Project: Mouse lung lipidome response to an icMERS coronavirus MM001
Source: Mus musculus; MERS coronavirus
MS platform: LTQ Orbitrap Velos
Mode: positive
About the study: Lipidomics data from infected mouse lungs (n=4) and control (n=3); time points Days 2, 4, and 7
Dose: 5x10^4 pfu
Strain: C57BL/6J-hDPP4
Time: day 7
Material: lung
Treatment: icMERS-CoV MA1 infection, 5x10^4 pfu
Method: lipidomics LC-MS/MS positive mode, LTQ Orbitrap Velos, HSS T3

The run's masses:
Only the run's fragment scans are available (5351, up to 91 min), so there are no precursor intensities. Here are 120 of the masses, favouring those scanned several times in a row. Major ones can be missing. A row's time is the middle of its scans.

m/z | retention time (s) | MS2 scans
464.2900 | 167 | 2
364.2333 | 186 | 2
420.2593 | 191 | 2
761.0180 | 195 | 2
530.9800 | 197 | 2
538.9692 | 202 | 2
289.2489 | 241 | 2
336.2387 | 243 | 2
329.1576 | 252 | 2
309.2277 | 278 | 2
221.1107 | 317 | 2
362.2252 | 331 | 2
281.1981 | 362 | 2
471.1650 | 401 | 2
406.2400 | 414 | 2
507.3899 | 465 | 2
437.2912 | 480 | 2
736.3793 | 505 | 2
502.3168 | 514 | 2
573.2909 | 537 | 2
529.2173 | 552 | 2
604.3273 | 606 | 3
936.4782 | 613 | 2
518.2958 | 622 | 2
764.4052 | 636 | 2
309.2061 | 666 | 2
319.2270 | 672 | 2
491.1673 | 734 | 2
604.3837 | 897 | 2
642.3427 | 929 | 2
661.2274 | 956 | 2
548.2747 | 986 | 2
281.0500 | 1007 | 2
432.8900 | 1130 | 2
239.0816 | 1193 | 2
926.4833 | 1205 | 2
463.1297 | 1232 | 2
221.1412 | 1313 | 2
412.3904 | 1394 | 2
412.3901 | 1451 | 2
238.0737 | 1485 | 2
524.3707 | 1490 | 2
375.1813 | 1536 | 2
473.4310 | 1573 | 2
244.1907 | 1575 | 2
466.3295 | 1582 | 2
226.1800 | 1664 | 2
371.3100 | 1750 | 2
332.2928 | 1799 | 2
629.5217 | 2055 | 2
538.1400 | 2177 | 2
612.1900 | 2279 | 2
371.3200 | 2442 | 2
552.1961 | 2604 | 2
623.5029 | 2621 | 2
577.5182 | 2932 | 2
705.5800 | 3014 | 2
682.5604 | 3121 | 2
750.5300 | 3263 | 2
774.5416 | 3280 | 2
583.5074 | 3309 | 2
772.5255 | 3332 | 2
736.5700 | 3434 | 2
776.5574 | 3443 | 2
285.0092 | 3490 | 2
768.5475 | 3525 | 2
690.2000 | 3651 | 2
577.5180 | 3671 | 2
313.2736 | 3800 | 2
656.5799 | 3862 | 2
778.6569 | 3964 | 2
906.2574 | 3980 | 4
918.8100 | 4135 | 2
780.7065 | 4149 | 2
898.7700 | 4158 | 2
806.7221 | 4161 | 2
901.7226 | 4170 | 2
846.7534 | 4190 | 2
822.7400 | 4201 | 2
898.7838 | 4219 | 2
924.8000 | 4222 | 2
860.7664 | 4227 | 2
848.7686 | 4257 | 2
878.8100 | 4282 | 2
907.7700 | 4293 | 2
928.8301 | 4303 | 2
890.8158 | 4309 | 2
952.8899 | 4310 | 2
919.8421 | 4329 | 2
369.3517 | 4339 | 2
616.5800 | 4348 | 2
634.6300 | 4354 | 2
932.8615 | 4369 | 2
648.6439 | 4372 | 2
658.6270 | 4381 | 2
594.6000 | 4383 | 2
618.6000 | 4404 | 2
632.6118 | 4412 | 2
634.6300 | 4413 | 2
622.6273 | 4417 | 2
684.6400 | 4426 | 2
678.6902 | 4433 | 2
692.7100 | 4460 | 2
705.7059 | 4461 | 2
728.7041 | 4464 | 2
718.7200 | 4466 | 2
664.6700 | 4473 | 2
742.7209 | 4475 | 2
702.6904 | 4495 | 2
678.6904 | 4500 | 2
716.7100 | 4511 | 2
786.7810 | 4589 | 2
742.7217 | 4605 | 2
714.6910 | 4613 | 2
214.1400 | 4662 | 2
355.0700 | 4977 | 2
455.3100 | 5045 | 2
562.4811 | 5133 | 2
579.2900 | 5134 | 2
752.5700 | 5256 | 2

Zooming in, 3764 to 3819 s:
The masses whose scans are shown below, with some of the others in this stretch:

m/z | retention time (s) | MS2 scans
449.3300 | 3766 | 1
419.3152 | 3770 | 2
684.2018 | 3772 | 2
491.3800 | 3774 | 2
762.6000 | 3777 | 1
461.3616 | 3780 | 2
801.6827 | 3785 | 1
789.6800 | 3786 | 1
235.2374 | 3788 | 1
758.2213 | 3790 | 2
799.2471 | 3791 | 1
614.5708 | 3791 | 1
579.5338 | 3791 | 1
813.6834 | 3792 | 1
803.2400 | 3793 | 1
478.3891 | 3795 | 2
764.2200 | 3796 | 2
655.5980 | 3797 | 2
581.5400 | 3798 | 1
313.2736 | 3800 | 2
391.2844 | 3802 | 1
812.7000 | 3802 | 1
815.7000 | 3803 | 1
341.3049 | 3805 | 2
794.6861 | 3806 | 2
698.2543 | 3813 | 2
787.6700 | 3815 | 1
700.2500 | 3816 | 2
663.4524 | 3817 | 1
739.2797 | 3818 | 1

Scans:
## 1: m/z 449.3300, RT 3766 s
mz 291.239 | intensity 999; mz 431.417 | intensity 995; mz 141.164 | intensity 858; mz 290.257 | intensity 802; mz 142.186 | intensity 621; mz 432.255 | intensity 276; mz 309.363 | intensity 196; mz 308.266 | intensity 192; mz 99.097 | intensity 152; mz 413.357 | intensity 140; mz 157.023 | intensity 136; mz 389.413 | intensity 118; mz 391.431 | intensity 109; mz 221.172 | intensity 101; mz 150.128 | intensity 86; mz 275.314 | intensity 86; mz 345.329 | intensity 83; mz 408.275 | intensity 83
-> Low-mass fragments fit 150.128 C10H16N+, 141.164 C10H21+.

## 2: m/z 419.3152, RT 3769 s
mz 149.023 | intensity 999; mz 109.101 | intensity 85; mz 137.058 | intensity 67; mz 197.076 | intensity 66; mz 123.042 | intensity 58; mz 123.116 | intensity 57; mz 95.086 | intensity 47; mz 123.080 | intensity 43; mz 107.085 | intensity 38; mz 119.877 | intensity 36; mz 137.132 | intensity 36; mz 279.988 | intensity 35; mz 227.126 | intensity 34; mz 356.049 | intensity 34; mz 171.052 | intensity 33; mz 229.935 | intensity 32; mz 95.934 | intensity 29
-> [M+H]+ of C26H42O4; a weak lead is Diisononyl phthalate, CC(C)CCCCCCOC(=O)c1ccccc1C(=O)OCCCCCCC(C)C or something close to it.
Peak formulas, by exact mass:
  95.086 C7H11+
  109.101 C8H13+
  123.080 C8H11O+
  123.116 C9H15+
  149.023 C8H5O3+

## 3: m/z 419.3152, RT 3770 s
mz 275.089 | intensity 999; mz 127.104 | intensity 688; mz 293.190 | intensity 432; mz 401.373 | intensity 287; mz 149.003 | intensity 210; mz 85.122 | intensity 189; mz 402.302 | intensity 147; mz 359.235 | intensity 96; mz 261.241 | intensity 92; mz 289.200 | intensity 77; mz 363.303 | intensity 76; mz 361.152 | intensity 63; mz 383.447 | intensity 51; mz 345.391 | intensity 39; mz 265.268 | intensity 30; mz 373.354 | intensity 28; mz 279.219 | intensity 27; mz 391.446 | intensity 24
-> Composition C26H43O4+; not identified further. A better scan would help confirm this. Some main peaks are unassigned, so the spectrum may be mixed.

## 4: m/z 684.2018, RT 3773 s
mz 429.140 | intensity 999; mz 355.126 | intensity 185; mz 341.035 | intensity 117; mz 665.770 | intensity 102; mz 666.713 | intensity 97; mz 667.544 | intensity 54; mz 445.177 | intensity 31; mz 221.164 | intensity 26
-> Reads as siloxane background ion. A better scan would help confirm this.

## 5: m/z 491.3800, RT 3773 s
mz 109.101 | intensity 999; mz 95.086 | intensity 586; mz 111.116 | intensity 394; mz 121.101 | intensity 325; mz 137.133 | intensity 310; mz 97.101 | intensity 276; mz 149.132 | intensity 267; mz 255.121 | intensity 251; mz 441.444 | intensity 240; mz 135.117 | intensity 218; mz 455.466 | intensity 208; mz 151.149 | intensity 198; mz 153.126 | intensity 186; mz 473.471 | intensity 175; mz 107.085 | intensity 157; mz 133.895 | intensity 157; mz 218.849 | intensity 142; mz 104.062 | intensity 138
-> Low-mass fragments fit 151.149 C11H19+, 149.132 C11H17+, 137.133 C10H17+, 135.117 C10H15+, 121.101 C9H13+, 111.116 C8H15+, 109.101 C8H13+, 107.085 C8H11+, 97.101 C7H13+, 95.086 C7H11+.

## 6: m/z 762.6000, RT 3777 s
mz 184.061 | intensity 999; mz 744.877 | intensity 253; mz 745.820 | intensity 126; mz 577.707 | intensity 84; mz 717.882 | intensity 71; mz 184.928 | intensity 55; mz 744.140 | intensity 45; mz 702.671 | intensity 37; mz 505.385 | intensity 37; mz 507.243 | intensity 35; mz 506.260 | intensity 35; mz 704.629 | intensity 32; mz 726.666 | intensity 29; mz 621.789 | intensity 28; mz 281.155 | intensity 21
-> Likely formula C42H85NO8P ([M]+, ion C42H85NO8P+).
Peak formulas, by exact mass:
  184.061 C8H10NO4+

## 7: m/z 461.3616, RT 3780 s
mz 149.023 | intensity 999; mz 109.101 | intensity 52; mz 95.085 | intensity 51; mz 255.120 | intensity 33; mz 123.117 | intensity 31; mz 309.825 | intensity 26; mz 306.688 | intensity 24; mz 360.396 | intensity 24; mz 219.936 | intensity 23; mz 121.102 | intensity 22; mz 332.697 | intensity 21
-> Likely formula C29H48O4 ([M+H]+, ion C29H49O4+).
Chance of each structure for C29H48O4 [M+H]+:
  1-O-decyl 2-O-undecyl benzene-1,2-dicarboxylate, CCCCCCCCCCCOC(=O)c1ccccc1C(=O)OCCCCCCCCCC: 19%
  2-henicosoxycarbonylbenzoic acid, CCCCCCCCCCCCCCCCCCCCCOC(=O)c1ccccc1C(=O)O: 7%
  1-O-decyl 2-O-(9-methyldecyl) benzene-1,2-dicarboxylate, CCCCCCCCCCOC(=O)c1ccccc1C(=O)OCCCCCCCCC(C)C: 3%
  other: 71%
Peak formulas, by exact mass:
  95.085 C7H11+
  109.101 C8H13+
  149.023 C8H5O3+

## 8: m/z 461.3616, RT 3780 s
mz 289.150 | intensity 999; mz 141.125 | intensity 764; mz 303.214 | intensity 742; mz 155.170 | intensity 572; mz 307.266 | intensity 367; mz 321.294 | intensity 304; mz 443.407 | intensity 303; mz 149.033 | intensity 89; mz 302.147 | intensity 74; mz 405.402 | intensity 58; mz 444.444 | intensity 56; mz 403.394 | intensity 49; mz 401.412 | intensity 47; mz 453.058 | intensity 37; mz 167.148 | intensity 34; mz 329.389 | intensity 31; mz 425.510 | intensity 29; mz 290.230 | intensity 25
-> Composition C29H49O4+; not identified further. A better scan would help confirm this. Some main peaks are unassigned, so the spectrum may be mixed.

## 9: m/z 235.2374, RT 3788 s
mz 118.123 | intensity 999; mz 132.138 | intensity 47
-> Composition C12H31N2O2+; not identified further.
Peak formulas, by exact mass:
  118.123 C6H16NO+
  132.138 C7H18NO+

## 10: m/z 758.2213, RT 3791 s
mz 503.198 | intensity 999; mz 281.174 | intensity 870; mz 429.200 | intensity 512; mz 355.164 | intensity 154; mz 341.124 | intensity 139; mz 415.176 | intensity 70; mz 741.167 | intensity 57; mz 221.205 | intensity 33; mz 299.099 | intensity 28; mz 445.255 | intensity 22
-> Reads as siloxane background ion. A better scan would help confirm this.

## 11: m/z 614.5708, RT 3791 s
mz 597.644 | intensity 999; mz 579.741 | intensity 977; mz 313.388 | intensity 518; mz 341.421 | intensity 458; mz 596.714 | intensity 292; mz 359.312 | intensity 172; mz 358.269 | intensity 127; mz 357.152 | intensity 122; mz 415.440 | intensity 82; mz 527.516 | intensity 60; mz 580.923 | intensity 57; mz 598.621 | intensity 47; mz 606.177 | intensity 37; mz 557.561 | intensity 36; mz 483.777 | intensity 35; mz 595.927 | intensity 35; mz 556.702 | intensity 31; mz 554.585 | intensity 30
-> Best ion formula, uncertain: C37H76NO5+. Some main peaks are unassigned, so the spectrum may be mixed.

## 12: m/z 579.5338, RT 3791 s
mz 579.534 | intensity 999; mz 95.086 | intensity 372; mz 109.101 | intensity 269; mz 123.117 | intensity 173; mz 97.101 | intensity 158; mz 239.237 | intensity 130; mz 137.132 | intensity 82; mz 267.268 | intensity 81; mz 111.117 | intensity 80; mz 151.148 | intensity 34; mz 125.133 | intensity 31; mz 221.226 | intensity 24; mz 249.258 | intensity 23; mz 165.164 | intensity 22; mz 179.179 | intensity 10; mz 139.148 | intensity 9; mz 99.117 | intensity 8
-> Best ion formula, uncertain: C37H71O4+.
Peak formulas, by exact mass:
  95.086 C7H11+
  97.101 C7H13+
  109.101 C8H13+
  111.117 C8H15+
  123.117 C9H15+
  125.133 C9H17+
  137.132 C10H17+
  151.148 C11H19+
  165.164 C12H21+
  221.226 C16H29+
  239.237 C16H31O+
  249.258 C18H33+
  267.268 C18H35O+
  579.534 C37H71O4+ (precursor)

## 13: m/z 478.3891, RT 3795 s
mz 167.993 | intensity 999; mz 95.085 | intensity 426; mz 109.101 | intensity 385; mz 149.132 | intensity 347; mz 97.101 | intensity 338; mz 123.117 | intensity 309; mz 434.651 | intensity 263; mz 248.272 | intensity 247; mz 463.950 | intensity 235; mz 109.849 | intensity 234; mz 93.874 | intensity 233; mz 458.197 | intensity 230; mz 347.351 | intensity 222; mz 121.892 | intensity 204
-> Best ion formula, uncertain: C29H52NO4+.

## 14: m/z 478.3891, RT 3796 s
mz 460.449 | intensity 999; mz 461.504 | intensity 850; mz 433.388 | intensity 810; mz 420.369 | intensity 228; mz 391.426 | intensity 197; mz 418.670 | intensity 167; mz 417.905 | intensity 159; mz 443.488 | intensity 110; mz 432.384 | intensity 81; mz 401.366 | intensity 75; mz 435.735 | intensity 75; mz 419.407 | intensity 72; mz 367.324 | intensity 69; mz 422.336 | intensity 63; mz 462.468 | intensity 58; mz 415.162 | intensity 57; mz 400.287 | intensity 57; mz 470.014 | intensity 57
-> Best ion formula, uncertain: C29H52NO4+.

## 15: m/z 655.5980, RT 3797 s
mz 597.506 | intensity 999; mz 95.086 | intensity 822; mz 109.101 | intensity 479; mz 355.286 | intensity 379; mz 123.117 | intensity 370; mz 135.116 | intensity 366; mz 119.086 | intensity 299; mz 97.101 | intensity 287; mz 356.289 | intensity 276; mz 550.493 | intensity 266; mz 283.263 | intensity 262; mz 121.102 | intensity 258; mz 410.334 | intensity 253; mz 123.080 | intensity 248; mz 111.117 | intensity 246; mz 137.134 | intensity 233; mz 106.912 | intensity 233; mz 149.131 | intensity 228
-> Low-mass fragments fit 137.134 C10H17+, 123.117 C9H15+, 121.102 C9H13+, 119.086 C9H11+, 111.117 C8H15+, 109.101 C8H13+, 97.101 C7H13+, 95.086 C7H11+.

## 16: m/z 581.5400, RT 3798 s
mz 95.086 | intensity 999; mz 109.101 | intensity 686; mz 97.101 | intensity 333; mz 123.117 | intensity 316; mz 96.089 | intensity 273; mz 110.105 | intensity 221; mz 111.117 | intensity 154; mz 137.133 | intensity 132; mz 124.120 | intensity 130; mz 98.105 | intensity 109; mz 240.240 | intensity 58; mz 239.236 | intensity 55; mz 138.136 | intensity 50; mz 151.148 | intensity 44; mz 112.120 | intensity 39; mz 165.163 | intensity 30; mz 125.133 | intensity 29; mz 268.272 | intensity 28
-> Low-mass fragments fit 137.133 C10H17+, 123.117 C9H15+, 111.117 C8H15+, 109.101 C8H13+, 97.101 C7H13+, 95.086 C7H11+. Ranked ion formulas (unconfirmed): C39H69N2O+, score 0.10.

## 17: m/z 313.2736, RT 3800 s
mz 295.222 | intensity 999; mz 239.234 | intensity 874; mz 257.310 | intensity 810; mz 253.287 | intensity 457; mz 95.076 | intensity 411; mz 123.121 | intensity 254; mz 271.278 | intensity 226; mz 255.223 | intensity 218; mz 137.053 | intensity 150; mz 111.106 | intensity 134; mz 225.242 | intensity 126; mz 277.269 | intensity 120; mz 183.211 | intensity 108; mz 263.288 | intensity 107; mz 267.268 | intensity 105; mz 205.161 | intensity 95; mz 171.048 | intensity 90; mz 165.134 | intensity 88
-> Best ion formula, uncertain: C19H37O3+.

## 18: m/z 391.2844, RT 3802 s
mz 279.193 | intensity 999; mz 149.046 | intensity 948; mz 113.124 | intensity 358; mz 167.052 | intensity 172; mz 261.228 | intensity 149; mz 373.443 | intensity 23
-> Reads as siloxane background ion.

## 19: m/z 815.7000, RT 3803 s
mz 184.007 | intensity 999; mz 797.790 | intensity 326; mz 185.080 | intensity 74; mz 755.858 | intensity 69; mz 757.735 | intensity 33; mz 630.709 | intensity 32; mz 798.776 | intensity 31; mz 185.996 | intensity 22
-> Best ion formula, uncertain: C51H92NO6+. The selected precursor is its M+1 isotope peak.

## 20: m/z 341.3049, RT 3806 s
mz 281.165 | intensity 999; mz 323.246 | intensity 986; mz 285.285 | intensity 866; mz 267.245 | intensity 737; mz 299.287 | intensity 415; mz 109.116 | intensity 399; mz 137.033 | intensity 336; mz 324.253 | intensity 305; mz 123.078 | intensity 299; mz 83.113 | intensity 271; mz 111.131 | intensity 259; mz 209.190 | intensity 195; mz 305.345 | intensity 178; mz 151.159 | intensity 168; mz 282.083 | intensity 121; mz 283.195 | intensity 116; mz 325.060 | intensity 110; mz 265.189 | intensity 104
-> Composition C21H41O3+; not identified further. A better scan would help confirm this.

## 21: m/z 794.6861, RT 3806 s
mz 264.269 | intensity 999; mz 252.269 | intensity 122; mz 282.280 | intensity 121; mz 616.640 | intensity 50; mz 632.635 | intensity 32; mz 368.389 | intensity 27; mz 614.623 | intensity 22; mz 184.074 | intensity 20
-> Likely formula C48H93NO8 ([M+H-H2O]+, ion C48H92NO7+). Class: Sphingolipids.
Peak formulas, by exact mass:
  252.269 C17H34N+
  264.269 C18H34N+
  282.280 C18H36NO+
  616.640 C42H82NO+

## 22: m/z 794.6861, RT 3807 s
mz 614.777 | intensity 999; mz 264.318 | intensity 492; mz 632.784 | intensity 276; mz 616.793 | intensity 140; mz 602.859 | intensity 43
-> Composition C48H92NO7+; not identified further. A better scan would help confirm this. Some main peaks are unassigned, so the spectrum may be mixed.

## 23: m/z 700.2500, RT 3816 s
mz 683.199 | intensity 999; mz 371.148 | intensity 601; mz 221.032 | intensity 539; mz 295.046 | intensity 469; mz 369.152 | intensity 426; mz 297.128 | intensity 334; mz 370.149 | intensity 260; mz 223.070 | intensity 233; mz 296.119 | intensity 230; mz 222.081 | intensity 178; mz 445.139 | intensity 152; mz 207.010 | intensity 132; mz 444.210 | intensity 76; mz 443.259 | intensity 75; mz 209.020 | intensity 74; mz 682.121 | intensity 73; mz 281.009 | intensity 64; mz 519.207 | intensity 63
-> Reads as siloxane background ion. A better scan would help confirm this.

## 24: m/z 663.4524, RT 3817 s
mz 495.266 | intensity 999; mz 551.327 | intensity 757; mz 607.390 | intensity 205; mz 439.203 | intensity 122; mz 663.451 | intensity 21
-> [M+H]+ of C42H63O4P, probably Tris(2,4-di-tert-butylphenyl)phosphate, CC(C)(C)c1ccc(OP(=O)(Oc2ccc(C(C)(C)C)cc2C(C)(C)C)Oc2ccc(C(C)(C)C)cc2C(C)(C)C)c(C(C)(C)C)c1.
Chance of each structure for C42H63O4P [M+H]+:
  Tris(2,4-di-tert-butylphenyl)phosphate, CC(C)(C)c1ccc(OP(=O)(Oc2ccc(C(C)(C)C)cc2C(C)(C)C)Oc2ccc(C(C)(C)C)cc2C(C)(C)C)c(C(C)(C)C)c1: 80%
  tris(3,5-ditert-butylphenyl) phosphate, CC(C)(C)c1cc(OP(=O)(Oc2cc(C(C)(C)C)cc(C(C)(C)C)c2)Oc2cc(C(C)(C)C)cc(C(C)(C)C)c2)cc(C(C)(C)C)c1: 4%
  other: 16%
Peak formulas, by exact mass:
  439.203 C26H32O4P+
  495.266 C30H40O4P+
  551.327 C34H48O4P+
  607.390 C38H56O4P+ loss of C4H8
  663.451 C42H64O4P+ (precursor)

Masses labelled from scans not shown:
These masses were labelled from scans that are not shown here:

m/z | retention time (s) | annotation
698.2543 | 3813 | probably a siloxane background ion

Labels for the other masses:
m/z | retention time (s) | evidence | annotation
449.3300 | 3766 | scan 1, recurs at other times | unknown (perhaps background, or a peak's tail)
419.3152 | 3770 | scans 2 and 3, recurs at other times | tentatively Diisononyl phthalate or an isomer, C26H42O4 [M+H]+, usually a lab contaminant (perhaps background, or a peak's tail)
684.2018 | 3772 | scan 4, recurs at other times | probably a siloxane background ion (perhaps background, or a peak's tail)
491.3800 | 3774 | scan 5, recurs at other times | unknown (perhaps background, or a peak's tail)
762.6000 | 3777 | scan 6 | probably C42H85NO8P [M]+
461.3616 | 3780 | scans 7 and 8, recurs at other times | probably C29H48O4 [M+H]+ (perhaps background, or a peak's tail)
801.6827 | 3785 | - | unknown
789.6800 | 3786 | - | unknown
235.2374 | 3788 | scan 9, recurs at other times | C12H31N2O2+ (perhaps background, or a peak's tail)
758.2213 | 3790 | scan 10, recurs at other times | probably a siloxane background ion (perhaps background, or a peak's tail)
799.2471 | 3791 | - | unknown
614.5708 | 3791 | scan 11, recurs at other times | tentatively C37H76NO5+ (the spectrum may be mixed) (perhaps background, or a peak's tail)
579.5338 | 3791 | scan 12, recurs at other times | tentatively C37H71O4+ (perhaps background, or a peak's tail)
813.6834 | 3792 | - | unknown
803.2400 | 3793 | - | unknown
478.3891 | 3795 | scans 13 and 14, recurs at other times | tentatively C29H52NO4+ (perhaps background, or a peak's tail)
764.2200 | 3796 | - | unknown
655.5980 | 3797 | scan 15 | unknown
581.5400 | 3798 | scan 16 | unknown
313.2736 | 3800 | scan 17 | tentatively C19H37O3+
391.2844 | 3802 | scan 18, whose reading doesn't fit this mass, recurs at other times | unknown (perhaps background, or a peak's tail)
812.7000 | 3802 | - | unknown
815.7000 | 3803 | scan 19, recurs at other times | perhaps an isotope peak of C51H92NO6+ (perhaps background, or a peak's tail)
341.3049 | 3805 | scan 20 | probably C21H41O3+
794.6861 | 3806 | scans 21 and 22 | probably C48H93NO8 [M+H-H2O]+
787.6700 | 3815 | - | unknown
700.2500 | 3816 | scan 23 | probably a siloxane background ion
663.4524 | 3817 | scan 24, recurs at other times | likely Tris(2,4-di-tert-butylphenyl)phosphate, C42H63O4P [M+H]+, usually a lab contaminant (perhaps background, or a peak's tail)
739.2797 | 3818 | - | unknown